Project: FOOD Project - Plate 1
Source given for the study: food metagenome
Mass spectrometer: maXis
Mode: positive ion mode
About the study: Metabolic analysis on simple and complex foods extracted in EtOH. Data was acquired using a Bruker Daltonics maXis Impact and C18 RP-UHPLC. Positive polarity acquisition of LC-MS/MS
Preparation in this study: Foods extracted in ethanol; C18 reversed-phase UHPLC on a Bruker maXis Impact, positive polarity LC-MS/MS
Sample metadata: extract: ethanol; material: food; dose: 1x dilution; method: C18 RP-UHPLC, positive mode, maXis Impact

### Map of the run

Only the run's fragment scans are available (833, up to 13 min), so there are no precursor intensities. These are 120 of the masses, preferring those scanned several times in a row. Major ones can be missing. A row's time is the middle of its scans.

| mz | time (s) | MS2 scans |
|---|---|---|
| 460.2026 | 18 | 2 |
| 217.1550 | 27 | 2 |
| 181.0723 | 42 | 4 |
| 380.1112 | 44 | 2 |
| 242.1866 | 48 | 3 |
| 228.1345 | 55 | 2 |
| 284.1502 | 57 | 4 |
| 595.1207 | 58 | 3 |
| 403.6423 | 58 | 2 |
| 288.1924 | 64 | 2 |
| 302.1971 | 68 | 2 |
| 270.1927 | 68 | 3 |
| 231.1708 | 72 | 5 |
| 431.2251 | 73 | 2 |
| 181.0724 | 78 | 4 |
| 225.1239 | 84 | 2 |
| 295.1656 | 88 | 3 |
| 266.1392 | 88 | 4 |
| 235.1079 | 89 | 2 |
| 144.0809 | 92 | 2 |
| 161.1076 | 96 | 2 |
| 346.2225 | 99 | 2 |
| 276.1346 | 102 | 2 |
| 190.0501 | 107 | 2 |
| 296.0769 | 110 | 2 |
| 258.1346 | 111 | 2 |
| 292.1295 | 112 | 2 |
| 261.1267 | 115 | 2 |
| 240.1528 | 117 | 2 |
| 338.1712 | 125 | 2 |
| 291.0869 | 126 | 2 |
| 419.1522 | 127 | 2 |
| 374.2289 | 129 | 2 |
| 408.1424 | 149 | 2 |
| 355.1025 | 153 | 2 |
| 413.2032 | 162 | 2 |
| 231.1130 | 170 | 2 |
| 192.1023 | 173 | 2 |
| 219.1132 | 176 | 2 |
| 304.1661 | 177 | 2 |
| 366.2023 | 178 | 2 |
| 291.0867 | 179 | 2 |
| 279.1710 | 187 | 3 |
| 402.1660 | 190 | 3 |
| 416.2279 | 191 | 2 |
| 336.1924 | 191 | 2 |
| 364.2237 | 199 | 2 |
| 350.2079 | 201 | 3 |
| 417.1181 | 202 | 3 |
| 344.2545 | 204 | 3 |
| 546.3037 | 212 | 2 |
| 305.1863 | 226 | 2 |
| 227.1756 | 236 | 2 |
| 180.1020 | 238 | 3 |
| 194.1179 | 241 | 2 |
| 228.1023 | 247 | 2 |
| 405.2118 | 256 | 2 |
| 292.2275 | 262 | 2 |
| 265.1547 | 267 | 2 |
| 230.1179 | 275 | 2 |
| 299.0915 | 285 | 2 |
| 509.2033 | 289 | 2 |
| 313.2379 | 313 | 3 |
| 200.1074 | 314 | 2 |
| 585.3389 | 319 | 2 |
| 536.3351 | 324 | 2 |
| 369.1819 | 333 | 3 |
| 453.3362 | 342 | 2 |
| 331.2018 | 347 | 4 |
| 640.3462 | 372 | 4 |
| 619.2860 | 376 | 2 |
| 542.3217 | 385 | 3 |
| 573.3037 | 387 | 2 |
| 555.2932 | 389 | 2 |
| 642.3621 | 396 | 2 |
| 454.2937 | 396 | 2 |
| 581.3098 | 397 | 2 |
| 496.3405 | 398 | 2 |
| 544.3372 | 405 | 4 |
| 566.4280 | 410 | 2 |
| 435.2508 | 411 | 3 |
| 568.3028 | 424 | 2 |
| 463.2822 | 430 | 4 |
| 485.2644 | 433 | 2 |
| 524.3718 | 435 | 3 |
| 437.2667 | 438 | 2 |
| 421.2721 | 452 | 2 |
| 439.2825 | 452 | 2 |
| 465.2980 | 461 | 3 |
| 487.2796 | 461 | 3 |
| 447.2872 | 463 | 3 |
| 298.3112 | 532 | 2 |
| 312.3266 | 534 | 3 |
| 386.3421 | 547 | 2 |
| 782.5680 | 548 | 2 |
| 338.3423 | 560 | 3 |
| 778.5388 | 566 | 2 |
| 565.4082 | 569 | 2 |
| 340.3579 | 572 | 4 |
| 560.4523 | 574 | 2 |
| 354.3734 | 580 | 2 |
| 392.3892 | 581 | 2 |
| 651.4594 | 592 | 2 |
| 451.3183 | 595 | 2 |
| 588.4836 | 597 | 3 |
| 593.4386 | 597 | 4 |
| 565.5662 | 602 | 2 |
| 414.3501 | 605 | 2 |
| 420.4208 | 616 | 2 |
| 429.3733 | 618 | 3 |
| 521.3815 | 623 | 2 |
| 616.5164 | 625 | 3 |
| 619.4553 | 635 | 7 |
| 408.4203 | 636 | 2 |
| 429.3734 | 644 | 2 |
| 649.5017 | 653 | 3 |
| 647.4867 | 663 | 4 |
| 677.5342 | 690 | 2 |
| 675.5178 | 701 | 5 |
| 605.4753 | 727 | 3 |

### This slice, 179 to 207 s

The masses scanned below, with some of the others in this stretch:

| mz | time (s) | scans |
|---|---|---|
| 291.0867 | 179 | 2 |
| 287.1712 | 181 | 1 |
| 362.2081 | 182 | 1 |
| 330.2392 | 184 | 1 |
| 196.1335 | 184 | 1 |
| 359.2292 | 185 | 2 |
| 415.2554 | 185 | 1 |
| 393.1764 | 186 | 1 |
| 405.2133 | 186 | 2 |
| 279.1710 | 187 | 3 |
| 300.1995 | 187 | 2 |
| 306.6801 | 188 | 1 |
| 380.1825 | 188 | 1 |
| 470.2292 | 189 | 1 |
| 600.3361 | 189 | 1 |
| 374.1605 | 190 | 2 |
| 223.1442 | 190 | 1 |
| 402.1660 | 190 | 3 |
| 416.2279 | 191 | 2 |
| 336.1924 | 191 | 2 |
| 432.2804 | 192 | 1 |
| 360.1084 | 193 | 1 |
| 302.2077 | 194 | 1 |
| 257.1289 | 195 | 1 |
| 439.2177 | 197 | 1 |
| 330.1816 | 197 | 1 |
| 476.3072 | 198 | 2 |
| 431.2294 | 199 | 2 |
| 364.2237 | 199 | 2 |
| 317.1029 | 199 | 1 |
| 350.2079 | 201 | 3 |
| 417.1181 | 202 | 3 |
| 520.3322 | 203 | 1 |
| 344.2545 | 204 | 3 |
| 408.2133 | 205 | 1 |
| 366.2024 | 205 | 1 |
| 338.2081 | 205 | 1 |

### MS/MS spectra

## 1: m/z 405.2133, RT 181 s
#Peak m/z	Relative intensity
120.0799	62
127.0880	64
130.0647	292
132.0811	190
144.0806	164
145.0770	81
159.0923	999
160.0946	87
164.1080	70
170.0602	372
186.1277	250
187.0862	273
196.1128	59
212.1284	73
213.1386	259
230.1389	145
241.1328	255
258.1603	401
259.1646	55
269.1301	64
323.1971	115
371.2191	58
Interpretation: [M+H]+ of C20H28N4O5; a weak lead is CC(C)C(NC(=O)C(N)Cc1c[nH]c2ccccc12)C(=O)NC(C(=O)O)C(C)O or something close to it. (p = 0.64).
Peak formulas, by exact mass: m/z 120.0799 C8H10N+; m/z 130.0647 C9H8N+; m/z 132.0811 C9H10N+; m/z 144.0806 C10H10N+; m/z 145.0770 C9H9N2+; m/z 159.0923 C10H11N2+; m/z 164.1080 C10H14NO+; m/z 170.0602 C11H8NO+; m/z 186.1277 C13H16N+; m/z 187.0862 C11H11N2O+; m/z 196.1128 C14H14N+; m/z 212.1284 C11H18NO3+; m/z 213.1386 C14H17N2+; m/z 230.1389 C11H20NO4+; m/z 241.1328 C15H17N2O+; m/z 258.1603 C15H20N3O+; m/z 323.1971 C17H27N2O4+ loss of C3H2N2O

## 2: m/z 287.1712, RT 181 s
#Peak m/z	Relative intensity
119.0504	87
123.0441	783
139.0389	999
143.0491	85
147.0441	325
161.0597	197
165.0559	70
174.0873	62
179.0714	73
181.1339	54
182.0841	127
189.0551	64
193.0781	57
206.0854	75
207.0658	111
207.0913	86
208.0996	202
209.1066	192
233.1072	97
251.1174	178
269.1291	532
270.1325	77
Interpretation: Fragments with one fitting formula: 174.0873 C6H12N3O3+, 123.0441 C7H7O2+.

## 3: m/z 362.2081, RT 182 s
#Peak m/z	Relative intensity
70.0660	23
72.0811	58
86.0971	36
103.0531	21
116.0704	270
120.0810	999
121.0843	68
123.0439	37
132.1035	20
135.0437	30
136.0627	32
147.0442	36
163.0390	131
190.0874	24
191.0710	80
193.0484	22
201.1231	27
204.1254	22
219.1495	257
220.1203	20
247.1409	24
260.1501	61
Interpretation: [M+H]+ of C19H27N3O4; a weak lead is Phe-Val-Pro, CC(C)C(NC(=O)C(N)Cc1ccccc1)C(=O)N1CCCC1C(=O)O or something close to it. (p = 0.60).
Peak formulas, by exact mass: m/z 72.0811 C4H10N+; m/z 116.0704 C5H10NO2+; m/z 120.0810 C8H10N+; m/z 163.0390 C9H7O3+; m/z 191.0710 C11H11O3+; m/z 219.1495 C13H19N2O+

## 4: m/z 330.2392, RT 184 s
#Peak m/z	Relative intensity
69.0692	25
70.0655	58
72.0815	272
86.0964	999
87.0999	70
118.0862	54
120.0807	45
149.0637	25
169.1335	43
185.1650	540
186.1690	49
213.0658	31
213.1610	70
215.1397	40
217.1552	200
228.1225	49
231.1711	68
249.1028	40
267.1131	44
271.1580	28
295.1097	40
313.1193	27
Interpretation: Likely formula C16H31N3O4 ([M+H]+, ion C16H32N3O4+). (p = 0.96).
Candidates for C16H31N3O4 [M+H]+, with the chance of each: Leu-Val-Val, CC(C)CC(N)C(=O)NC(C(=O)NC(C(=O)O)C(C)C)C(C)C: 11%; Ile-Val-Val, CCC(C)C(N)C(=O)NC(C(=O)NC(C(=O)O)C(C)C)C(C)C: 5%; Val-Ile-Val, CCC(C)C(NC(=O)C(N)C(C)C)C(=O)NC(C(=O)O)C(C)C: 5%; Val-Leu-Val, CC(C)CC(NC(=O)C(N)C(C)C)C(=O)NC(C(=O)O)C(C)C: 3%; none of these: 76%
Peak formulas, by exact mass: m/z 70.0655 C4H8N+; m/z 72.0815 C4H10N+; m/z 86.0964 C5H12N+; m/z 118.0862 C5H12NO2+; m/z 120.0807 C8H10N+; m/z 169.1335 C9H17N2O+; m/z 185.1650 C10H21N2O+; m/z 215.1397 C10H19N2O3+; m/z 217.1552 C10H21N2O3+; m/z 228.1225 C11H18NO4+; m/z 231.1711 C11H23N2O3+ loss of C5H9NO

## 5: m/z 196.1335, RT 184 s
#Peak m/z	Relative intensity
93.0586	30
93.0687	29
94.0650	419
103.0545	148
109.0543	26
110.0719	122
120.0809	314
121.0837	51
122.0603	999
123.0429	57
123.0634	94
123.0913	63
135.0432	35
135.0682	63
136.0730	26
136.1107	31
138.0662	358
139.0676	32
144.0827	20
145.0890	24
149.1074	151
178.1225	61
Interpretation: The ion is C11H18NO2+. (p = 0.97).
Peak formulas, by exact mass: m/z 94.0650 C6H8N+; m/z 103.0545 C8H7+; m/z 120.0809 C8H10N+ loss of C3H8O2; m/z 122.0603 C7H8NO+ loss of C4H10O; m/z 178.1225 C11H16NO+ loss of H2O

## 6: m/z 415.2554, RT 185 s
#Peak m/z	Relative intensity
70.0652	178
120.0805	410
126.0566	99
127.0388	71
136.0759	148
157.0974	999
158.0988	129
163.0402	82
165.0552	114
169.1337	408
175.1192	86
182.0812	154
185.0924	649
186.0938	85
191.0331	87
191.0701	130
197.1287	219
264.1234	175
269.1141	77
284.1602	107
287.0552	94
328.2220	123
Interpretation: Likely formula C19H34N4O6 ([M+H]+, ion C19H35N4O6+). (p = 0.93). Class: Polypeptides.
Candidates for C19H34N4O6 [M+H]+, with the chance of each: CC(C)CC(NC(=O)C(NC(=O)C1CCCN1C(=O)C(N)CO)C(C)C)C(=O)O (in silico): 9%; CCC(C)C(NC(=O)C(NC(=O)C1CCCN1C(=O)C(N)CO)C(C)C)C(=O)O (in silico): 4%; none of these: 87%
Peak formulas, by exact mass: m/z 70.0652 C4H8N+; m/z 120.0805 C8H10N+; m/z 127.0388 C6H7O3+; m/z 136.0759 C8H10NO+; m/z 157.0974 C7H13N2O2+; m/z 165.0552 C9H9O3+; m/z 169.1337 C9H17N2O+; m/z 175.1192 C6H15N4O2+; m/z 182.0812 C9H12NO3+; m/z 185.0924 C8H13N2O3+; m/z 191.0701 C11H11O3+; m/z 197.1287 C10H17N2O2+; m/z 269.1141 C12H17N2O5+; m/z 284.1602 C13H22N3O4+

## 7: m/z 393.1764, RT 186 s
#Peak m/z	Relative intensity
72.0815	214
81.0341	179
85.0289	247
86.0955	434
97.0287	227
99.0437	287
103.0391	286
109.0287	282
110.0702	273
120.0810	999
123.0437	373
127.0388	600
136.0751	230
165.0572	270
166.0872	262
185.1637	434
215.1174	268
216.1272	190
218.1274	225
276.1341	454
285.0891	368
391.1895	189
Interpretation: Fragments with one fitting formula: 127.0388 C6H7O3+, 120.0810 C8H10N+, 109.0287 C6H5O2+, 103.0391 C4H7O3+, 97.0287 C5H5O2+, 85.0289 C4H5O2+, 81.0341 C5H5O+, 72.0815 C4H10N+. Possible markers: 120.0810 (phenylalanine immonium).

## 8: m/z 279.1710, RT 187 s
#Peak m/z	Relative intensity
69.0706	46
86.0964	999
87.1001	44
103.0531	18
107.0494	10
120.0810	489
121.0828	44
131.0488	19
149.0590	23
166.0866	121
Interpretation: C15H22N2O3, seen as [M+H]+. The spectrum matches H-Leu-Phe-OH, O=C(O)C(Cc1ccccc1)NC(=O)C(N)CC(C)C (MSI level 2). A positional isomer or stereoisomer could give the same spectrum.
Peak formulas, by exact mass: m/z 69.0706 C5H9+; m/z 86.0964 C5H12N+; m/z 120.0810 C8H10N+; m/z 166.0866 C9H12NO2+

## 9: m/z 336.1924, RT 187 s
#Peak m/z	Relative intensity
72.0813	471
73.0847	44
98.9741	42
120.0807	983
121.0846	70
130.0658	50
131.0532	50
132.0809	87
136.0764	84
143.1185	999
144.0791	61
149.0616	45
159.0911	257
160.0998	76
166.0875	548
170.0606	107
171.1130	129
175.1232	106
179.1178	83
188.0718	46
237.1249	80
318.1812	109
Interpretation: [M+H]+ of C17H25N3O4; a weak lead is Ala-Val-Phe, CC(N)C(=O)NC(C(=O)NC(Cc1ccccc1)C(=O)O)C(C)C or something close to it. (p = 0.52).
Candidates for C17H25N3O4 [M+H]+, with the chance of each: Ala-Val-Phe, CC(N)C(=O)NC(C(=O)NC(Cc1ccccc1)C(=O)O)C(C)C: 24%; Val-Ala-Phe, CC(NC(=O)C(N)C(C)C)C(=O)NC(Cc1ccccc1)C(=O)O: 7%; none of these: 69%
Peak formulas, by exact mass: m/z 72.0813 C4H10N+; m/z 120.0807 C8H10N+; m/z 130.0658 C9H8N+; m/z 132.0809 C9H10N+; m/z 136.0764 C8H10NO+; m/z 143.1185 C7H15N2O+; m/z 159.0911 C10H11N2+; m/z 170.0606 C11H8NO+; m/z 171.1130 C8H15N2O2+; m/z 175.1232 C11H15N2+; m/z 179.1178 C10H15N2O+; m/z 318.1812 C17H24N3O3+ loss of H2O

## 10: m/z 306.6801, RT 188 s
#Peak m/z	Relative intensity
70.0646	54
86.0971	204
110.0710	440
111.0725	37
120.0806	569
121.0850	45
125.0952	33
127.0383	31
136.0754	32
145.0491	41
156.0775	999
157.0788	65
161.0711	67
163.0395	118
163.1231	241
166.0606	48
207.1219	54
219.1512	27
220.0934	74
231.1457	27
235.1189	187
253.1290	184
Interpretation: Fragments with one fitting formula: 86.0971 C5H12N+, 70.0646 C4H8N+. Possible markers: 86.0971 (leucine or isoleucine immonium).

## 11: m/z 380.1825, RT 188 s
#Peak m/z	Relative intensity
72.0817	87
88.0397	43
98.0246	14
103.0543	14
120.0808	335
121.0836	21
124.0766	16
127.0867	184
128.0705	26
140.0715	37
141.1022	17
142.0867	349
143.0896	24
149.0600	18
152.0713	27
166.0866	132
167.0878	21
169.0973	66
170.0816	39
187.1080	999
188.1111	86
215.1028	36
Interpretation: [M+H]+ of C18H25N3O6; a weak lead is Asp-Val-Phe, CC(C)C(NC(=O)C(N)CC(=O)O)C(=O)NC(Cc1ccccc1)C(=O)O or something close to it. (p = 0.70). Class: Polypeptides.
Peak formulas, by exact mass: m/z 72.0817 C4H10N+; m/z 88.0397 C3H6NO2+; m/z 120.0808 C8H10N+; m/z 127.0867 C6H11N2O+; m/z 142.0867 C7H12NO2+; m/z 166.0866 C9H12NO2+; m/z 169.0973 C8H13N2O2+; m/z 187.1080 C8H15N2O3+

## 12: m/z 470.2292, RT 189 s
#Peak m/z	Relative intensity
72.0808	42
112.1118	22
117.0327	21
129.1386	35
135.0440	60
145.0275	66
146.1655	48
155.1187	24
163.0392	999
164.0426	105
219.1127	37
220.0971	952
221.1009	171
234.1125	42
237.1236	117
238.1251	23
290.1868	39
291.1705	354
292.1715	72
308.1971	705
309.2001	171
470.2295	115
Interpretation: C25H31N3O6, seen as [M+H]+. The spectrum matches Di-caffeoyl-spermidine, O=C(C=Cc1ccc(O)c(O)c1)NCCCCNCCCNC(=O)C=Cc1ccc(O)c(O)c1 (MSI level 2).
Peak formulas, by exact mass: m/z 129.1386 C7H17N2+; m/z 146.1655 C7H20N3+; m/z 163.0392 C9H7O3+ caffeoyl acylium; m/z 220.0971 C12H14NO3+ (piece *CCCNC(=O)C=Cc1ccc(O)c(O)c1); m/z 234.1125 C13H16NO3+ (piece *CCCCNC(=O)C=Cc1ccc(O)c(O)c1); m/z 291.1705 C16H23N2O3+; m/z 308.1971 C16H26N3O3+; m/z 470.2295 precursor

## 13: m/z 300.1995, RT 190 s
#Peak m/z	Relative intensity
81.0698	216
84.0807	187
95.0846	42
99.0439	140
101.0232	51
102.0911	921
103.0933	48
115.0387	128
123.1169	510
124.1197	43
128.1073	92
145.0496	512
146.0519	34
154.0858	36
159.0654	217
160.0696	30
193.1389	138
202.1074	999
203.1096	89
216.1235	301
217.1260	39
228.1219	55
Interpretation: Reads as magnesium adduct ion (MgC12H31NO4Na+). (p = 0.56)

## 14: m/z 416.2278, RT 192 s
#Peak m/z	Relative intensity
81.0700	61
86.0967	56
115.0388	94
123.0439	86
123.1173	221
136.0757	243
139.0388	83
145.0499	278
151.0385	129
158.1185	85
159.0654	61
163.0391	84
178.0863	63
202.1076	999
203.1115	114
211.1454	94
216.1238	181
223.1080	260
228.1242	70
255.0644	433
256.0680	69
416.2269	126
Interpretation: Likely formula C20H33NO8 ([M+H]+, ion C20H34NO8+). A better scan would help confirm this. (p = 0.88).
Candidates for C20H33NO8 [M+H]+, with the chance of each: COC(=O)CCC(=O)OC1CC(C)(C)N(CCOC(=O)CCC(=O)O)C(C)(C)C1 (in silico): 17%; none of these: 83%
Peak formulas, by exact mass: m/z 81.0700 C6H9+; m/z 86.0967 C5H12N+; m/z 115.0388 C5H7O3+; m/z 123.0439 C7H7O2+; m/z 123.1173 C9H15+; m/z 136.0757 C8H10NO+; m/z 139.0388 C7H7O3+; m/z 145.0499 C6H9O4+; m/z 151.0385 C8H7O3+; m/z 158.1185 C8H16NO2+; m/z 159.0654 C7H11O4+; m/z 163.0391 C9H7O3+; m/z 178.0863 C10H12NO2+; m/z 202.1076 C9H16NO4+; m/z 216.1238 C10H18NO4+; m/z 228.1242 C11H18NO4+; m/z 416.2269 precursor

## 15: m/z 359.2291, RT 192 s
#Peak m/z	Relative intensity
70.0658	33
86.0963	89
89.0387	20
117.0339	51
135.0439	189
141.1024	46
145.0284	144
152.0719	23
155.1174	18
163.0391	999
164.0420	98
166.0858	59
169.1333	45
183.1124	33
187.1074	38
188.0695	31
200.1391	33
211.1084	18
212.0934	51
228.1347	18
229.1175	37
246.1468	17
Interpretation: Likely formula C16H30N4O5 ([M+H]+, ion C16H31N4O5+). A better scan would help confirm this. (p = 0.72).
Candidates for C16H30N4O5 [M+H]+, with the chance of each: Asn-Leu-Leu, CC(C)CC(NC(=O)C(CC(C)C)NC(=O)C(N)CC(N)=O)C(=O)O: 21%; none of these: 79%
Peak formulas, by exact mass: m/z 86.0963 C5H12N+; m/z 117.0339 C8H5O+; m/z 135.0439 C8H7O2+; m/z 141.1024 C7H13N2O+; m/z 145.0284 C9H5O2+; m/z 163.0391 C9H7O3+; m/z 166.0858 C9H12NO2+; m/z 169.1333 C9H17N2O+

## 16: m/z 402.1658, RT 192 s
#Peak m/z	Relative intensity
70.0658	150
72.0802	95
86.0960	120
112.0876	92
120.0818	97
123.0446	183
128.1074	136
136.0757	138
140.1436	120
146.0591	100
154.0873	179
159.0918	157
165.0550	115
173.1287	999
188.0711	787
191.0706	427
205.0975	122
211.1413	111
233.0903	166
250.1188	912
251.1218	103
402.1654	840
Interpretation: Elutes with scan 11, and together they fit one molecule, C18H25N3O6, as [M+H]+ there and [M+Na]+ here. Going by this scan only: Ion formula probably C20H24N3O6+. A better scan would help confirm this. (p = 0.79).
Peak formulas, by exact mass: m/z 70.0658 C4H8N+; m/z 72.0802 C4H10N+; m/z 86.0960 C5H12N+; m/z 112.0876 C5H10N3+; m/z 120.0818 C8H10N+; m/z 123.0446 C7H7O2+; m/z 128.1074 C7H14NO+; m/z 136.0757 C8H10NO+; m/z 140.1436 C9H18N+; m/z 154.0873 C8H12NO2+; m/z 159.0918 C10H11N2+; m/z 165.0550 C9H9O3+; m/z 173.1287 C8H17N2O2+; m/z 188.0711 C11H10NO2+; m/z 191.0706 C11H11O3+; m/z 205.0975 C11H13N2O2+; m/z 250.1188 C12H16N3O3+; m/z 402.1654 precursor

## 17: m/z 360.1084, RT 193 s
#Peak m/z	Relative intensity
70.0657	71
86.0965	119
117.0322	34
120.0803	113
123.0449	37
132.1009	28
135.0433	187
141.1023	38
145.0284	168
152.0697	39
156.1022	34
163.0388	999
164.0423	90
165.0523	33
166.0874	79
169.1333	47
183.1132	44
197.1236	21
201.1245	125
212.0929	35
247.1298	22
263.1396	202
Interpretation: Likely formula C18H17NO7 ([M+H]+, ion C18H18NO7+). A better scan would help confirm this. (p = 0.92).
Peak formulas, by exact mass: m/z 70.0657 C4H8N+; m/z 120.0803 C8H10N+; m/z 135.0433 C8H7O2+; m/z 145.0284 C9H5O2+; m/z 163.0388 C9H7O3+; m/z 166.0874 C9H12NO2+

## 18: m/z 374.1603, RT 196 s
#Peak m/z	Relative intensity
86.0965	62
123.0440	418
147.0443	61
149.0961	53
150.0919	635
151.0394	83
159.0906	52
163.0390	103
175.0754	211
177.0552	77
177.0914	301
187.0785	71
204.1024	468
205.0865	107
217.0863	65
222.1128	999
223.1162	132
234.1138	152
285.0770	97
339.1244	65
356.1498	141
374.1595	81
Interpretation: Likely formula C20H23NO6 ([M+H]+, ion C20H24NO6+). (p = 0.96). Class: Flavonoids.
Candidates for C20H23NO6 [M+H]+, with the chance of each: Oc1ccc(C2Oc3cc(O)c(C4CCCCN4)c(O)c3CC2O)cc1O (in silico): 8%; Oc1ccc(C2Oc3c(c(O)cc(O)c3C3CCCCN3)CC2O)cc1O (in silico): 4%; none of these: 88%
Peak formulas, by exact mass: m/z 86.0965 C5H12N+; m/z 123.0440 C7H7O2+; m/z 147.0443 C9H7O2+; m/z 149.0961 C10H13O+; m/z 150.0919 C9H12NO+; m/z 151.0394 C8H7O3+; m/z 163.0390 C9H7O3+; m/z 175.0754 C11H11O2+; m/z 177.0552 C10H9O3+; m/z 177.0914 C11H13O2+; m/z 204.1024 C12H14NO2+; m/z 205.0865 C12H13O3+; m/z 217.0863 C13H13O3+; m/z 222.1128 C12H16NO3+; m/z 285.0770 C16H13O5+ loss of C4H11NO; m/z 356.1498 C20H22NO5+ loss of H2O; m/z 374.1595 precursor

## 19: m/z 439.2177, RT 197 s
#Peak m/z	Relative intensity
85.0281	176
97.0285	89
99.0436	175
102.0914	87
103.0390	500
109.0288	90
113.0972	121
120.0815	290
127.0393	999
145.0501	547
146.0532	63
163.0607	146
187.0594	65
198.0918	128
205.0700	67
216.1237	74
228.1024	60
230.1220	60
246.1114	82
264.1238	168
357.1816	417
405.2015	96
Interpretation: Fragments with one fitting formula: 127.0393 C6H7O3+, 120.0815 C8H10N+, 109.0288 C6H5O2+, 103.0390 C4H7O3+, 102.0914 C5H12NO+, 97.0285 C5H5O2+, 85.0281 C4H5O2+. Possible markers: 120.0815 (phenylalanine immonium).

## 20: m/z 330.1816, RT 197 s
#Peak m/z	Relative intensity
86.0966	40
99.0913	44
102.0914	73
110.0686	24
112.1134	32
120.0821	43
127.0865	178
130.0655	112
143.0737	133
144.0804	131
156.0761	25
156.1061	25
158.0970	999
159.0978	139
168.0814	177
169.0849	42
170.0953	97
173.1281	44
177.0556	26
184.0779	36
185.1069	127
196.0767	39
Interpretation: Likely formula C18H23N3O3 ([M+H]+, ion C18H24N3O3+). (p = 0.98). Class: Harmala alkaloids.
Candidates for C18H23N3O3 [M+H]+, with the chance of each: CC1NC(C(=O)NC(C(=O)O)C(C)C)Cc2c1[nH]c1ccccc21 (in silico): 22%; none of these: 78%
Peak formulas, by exact mass: m/z 99.0913 C5H11N2+; m/z 102.0914 C5H12NO+; m/z 127.0865 C6H11N2O+; m/z 130.0655 C9H8N+; m/z 143.0737 C10H9N+•; m/z 144.0804 C10H10N+; m/z 158.0970 C11H12N+; m/z 168.0814 C12H10N+; m/z 173.1281 C8H17N2O2+; m/z 185.1069 C12H13N2+

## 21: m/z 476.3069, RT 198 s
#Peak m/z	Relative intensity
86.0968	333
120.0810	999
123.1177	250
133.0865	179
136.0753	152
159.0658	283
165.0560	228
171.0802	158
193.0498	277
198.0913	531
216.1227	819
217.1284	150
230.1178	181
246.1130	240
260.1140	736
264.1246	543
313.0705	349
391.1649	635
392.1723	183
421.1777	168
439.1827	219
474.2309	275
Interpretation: Ion formula probably C20H46NO11+. A better scan would help confirm this. (p = 0.80).
Peak formulas, by exact mass: m/z 123.1177 C9H15+; m/z 133.0865 C6H13O3+; m/z 159.0658 C7H11O4+; m/z 171.0802 C12H11O+; m/z 193.0498 C10H9O4+; m/z 198.0913 C13H12NO+; m/z 216.1227 C10H18NO4+; m/z 230.1178 C14H16NO2+; m/z 246.1130 C14H16NO3+; m/z 260.1140 C11H18NO6+

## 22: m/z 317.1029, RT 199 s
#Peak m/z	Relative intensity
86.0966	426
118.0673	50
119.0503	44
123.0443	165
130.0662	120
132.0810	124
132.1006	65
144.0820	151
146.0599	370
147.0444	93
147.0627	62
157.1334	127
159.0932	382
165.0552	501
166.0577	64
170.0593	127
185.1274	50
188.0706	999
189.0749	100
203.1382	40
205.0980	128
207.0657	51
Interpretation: Fragments with one fitting formula: 157.1334 C8H17N2O+, 132.0810 C9H10N+, 123.0443 C7H7O2+, 86.0966 C5H12N+. Possible markers: 86.0966 (leucine or isoleucine immonium).

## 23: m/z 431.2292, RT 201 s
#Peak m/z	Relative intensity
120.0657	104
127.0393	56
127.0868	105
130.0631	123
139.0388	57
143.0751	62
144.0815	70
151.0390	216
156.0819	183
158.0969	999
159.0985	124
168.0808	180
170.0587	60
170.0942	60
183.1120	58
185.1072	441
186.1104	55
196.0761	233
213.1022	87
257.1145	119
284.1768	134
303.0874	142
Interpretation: Likely formula C22H30N4O5 ([M+H]+, ion C22H31N4O5+). (p = 0.93).
Candidates for C22H30N4O5 [M+H]+, with the chance of each: CC1NC(C(=O)NC(C(=O)NC(C(=O)O)C(C)O)C(C)C)Cc2c1[nH]c1ccccc21 (in silico): 22%; none of these: 78%
Peak formulas, by exact mass: m/z 120.0657 C4H10NO3+; m/z 127.0393 C6H7O3+; m/z 127.0868 C6H11N2O+; m/z 139.0388 C7H7O3+; m/z 144.0815 C10H10N+; m/z 151.0390 C8H7O3+; m/z 156.0819 C11H10N+; m/z 158.0969 C11H12N+; m/z 168.0808 C12H10N+; m/z 183.1120 C9H15N2O2+; m/z 185.1072 C12H13N2+; m/z 196.0761 C13H10NO+; m/z 213.1022 C13H13N2O+; m/z 284.1768 C17H22N3O+

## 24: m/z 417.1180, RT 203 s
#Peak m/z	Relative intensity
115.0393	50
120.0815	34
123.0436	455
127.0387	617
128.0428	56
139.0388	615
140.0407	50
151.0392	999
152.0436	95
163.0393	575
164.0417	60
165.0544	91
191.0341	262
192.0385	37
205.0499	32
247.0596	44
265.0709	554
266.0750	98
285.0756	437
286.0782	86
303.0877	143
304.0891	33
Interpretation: Ion formula probably C21H21O9+. (p = 0.66).
Peak formulas, by exact mass: m/z 115.0393 C5H7O3+; m/z 123.0436 C7H7O2+; m/z 127.0387 C6H7O3+; m/z 139.0388 C7H7O3+; m/z 151.0392 C8H7O3+; m/z 163.0393 C9H7O3+; m/z 165.0544 C9H9O3+; m/z 191.0341 C10H7O4+; m/z 247.0596 C13H11O5+; m/z 265.0709 C13H13O6+; m/z 285.0756 C16H13O5+; m/z 303.0877 C16H15O6+

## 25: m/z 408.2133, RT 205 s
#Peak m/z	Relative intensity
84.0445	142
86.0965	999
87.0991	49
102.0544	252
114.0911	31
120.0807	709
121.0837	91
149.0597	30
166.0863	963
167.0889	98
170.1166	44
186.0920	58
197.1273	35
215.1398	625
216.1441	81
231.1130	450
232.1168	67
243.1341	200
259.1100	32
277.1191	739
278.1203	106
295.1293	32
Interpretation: [M+H]+ of C20H29N3O6; a weak lead is Ile-Glu-Phe, CCC(C)C(N)C(=O)NC(CCC(=O)O)C(=O)NC(Cc1ccccc1)C(=O)O or something close to it. (p = 0.52).
Candidates for C20H29N3O6 [M+H]+, with the chance of each: Ile-Glu-Phe, CCC(C)C(N)C(=O)NC(CCC(=O)O)C(=O)NC(Cc1ccccc1)C(=O)O: 34%; Leu-Glu-Phe, CC(C)CC(N)C(=O)NC(CCC(=O)O)C(=O)NC(Cc1ccccc1)C(=O)O: 9%; Glu-Ile-Phe, CCC(C)C(NC(=O)C(N)CCC(=O)O)C(=O)NC(Cc1ccccc1)C(=O)O: 4%; none of these: 53%
Peak formulas, by exact mass: m/z 84.0445 C4H6NO+; m/z 86.0965 C5H12N+; m/z 102.0544 C4H8NO2+; m/z 120.0807 C8H10N+; m/z 166.0863 C9H12NO2+; m/z 186.0920 C12H12NO+; m/z 215.1398 C10H19N2O3+; m/z 231.1130 C13H15N2O2+; m/z 243.1341 C11H19N2O4+; m/z 277.1191 C14H17N2O4+

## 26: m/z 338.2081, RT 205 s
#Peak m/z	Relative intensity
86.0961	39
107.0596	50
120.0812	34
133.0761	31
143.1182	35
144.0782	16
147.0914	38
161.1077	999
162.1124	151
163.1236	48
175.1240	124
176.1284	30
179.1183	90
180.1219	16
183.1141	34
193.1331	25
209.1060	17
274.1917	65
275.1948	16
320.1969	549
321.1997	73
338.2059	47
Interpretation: Likely formula C17H27N3O4 ([M+H]+, ion C17H28N3O4+). (p = 0.82).
Peak formulas, by exact mass: m/z 107.0596 C6H7N2+; m/z 161.1077 C10H13N2+; m/z 163.1236 C10H15N2+; m/z 175.1240 C11H15N2+; m/z 179.1183 C10H15N2O+; m/z 274.1917 C16H24N3O+ loss of CH2O2 + H2O; m/z 320.1969 C17H26N3O3+ loss of H2O; m/z 338.2059 precursor

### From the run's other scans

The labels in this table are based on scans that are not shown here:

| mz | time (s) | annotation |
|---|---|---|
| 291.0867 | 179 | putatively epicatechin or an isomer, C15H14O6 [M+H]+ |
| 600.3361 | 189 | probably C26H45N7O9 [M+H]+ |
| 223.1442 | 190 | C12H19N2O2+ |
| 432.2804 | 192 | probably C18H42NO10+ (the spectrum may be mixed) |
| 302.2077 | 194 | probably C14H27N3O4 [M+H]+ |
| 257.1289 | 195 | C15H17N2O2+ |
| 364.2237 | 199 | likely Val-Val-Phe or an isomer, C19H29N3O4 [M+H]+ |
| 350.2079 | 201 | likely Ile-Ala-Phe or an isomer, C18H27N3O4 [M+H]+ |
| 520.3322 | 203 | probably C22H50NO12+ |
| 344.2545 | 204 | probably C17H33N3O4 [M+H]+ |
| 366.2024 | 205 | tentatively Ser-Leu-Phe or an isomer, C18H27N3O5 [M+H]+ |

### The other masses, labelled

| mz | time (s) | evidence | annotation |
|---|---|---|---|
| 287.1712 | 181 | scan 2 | no label |
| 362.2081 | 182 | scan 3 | tentatively Phe-Val-Pro or an isomer, C19H27N3O4 [M+H]+ |
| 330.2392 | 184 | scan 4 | probably C16H31N3O4 [M+H]+ |
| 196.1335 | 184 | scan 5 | C11H18NO2+ |
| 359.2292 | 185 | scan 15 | probably C16H30N4O5 [M+H]+ |
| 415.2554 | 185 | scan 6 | probably C19H34N4O6 [M+H]+ |
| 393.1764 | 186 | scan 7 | no label |
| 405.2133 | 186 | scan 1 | tentatively CC(C)C(NC(=O)C(N)Cc1c[nH]c2ccccc12)C(=O)NC(C(=O)O)C(C)O or an isomer, C20H28N4O5 [M+H]+ |
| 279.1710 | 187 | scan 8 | putatively H-Leu-Phe-OH or an isomer, C15H22N2O3 [M+H]+ |
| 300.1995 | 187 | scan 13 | probably a magnesium adduct ion |
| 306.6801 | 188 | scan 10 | no label |
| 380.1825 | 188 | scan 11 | tentatively Asp-Val-Phe or an isomer, C18H25N3O6 [M+H]+ |
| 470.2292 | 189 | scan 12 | putatively Di-caffeoyl-spermidine, C25H31N3O6 [M+H]+ |
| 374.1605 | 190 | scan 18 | probably C20H23NO6 [M+H]+ |
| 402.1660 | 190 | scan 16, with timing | tentatively C20H24N3O6+, though it may just be [M+Na]+ of the molecule that gives 380.1825 (tentatively Asp-Val-Phe or an isomer) |
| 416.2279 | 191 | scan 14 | probably C20H33NO8 [M+H]+ |
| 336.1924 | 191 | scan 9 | tentatively Ala-Val-Phe or an isomer, C17H25N3O4 [M+H]+ |
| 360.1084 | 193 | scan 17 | probably C18H17NO7 [M+H]+ |
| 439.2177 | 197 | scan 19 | no label |
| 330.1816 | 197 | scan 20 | probably C18H23N3O3 [M+H]+ |
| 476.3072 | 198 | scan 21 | tentatively C20H46NO11+ |
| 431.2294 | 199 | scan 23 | probably C22H30N4O5 [M+H]+ |
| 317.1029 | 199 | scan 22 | no label |
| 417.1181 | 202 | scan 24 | tentatively C21H21O9+ |
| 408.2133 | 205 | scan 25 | tentatively Ile-Glu-Phe or an isomer, C20H29N3O6 [M+H]+ |
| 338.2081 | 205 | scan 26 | probably C17H27N3O4 [M+H]+ |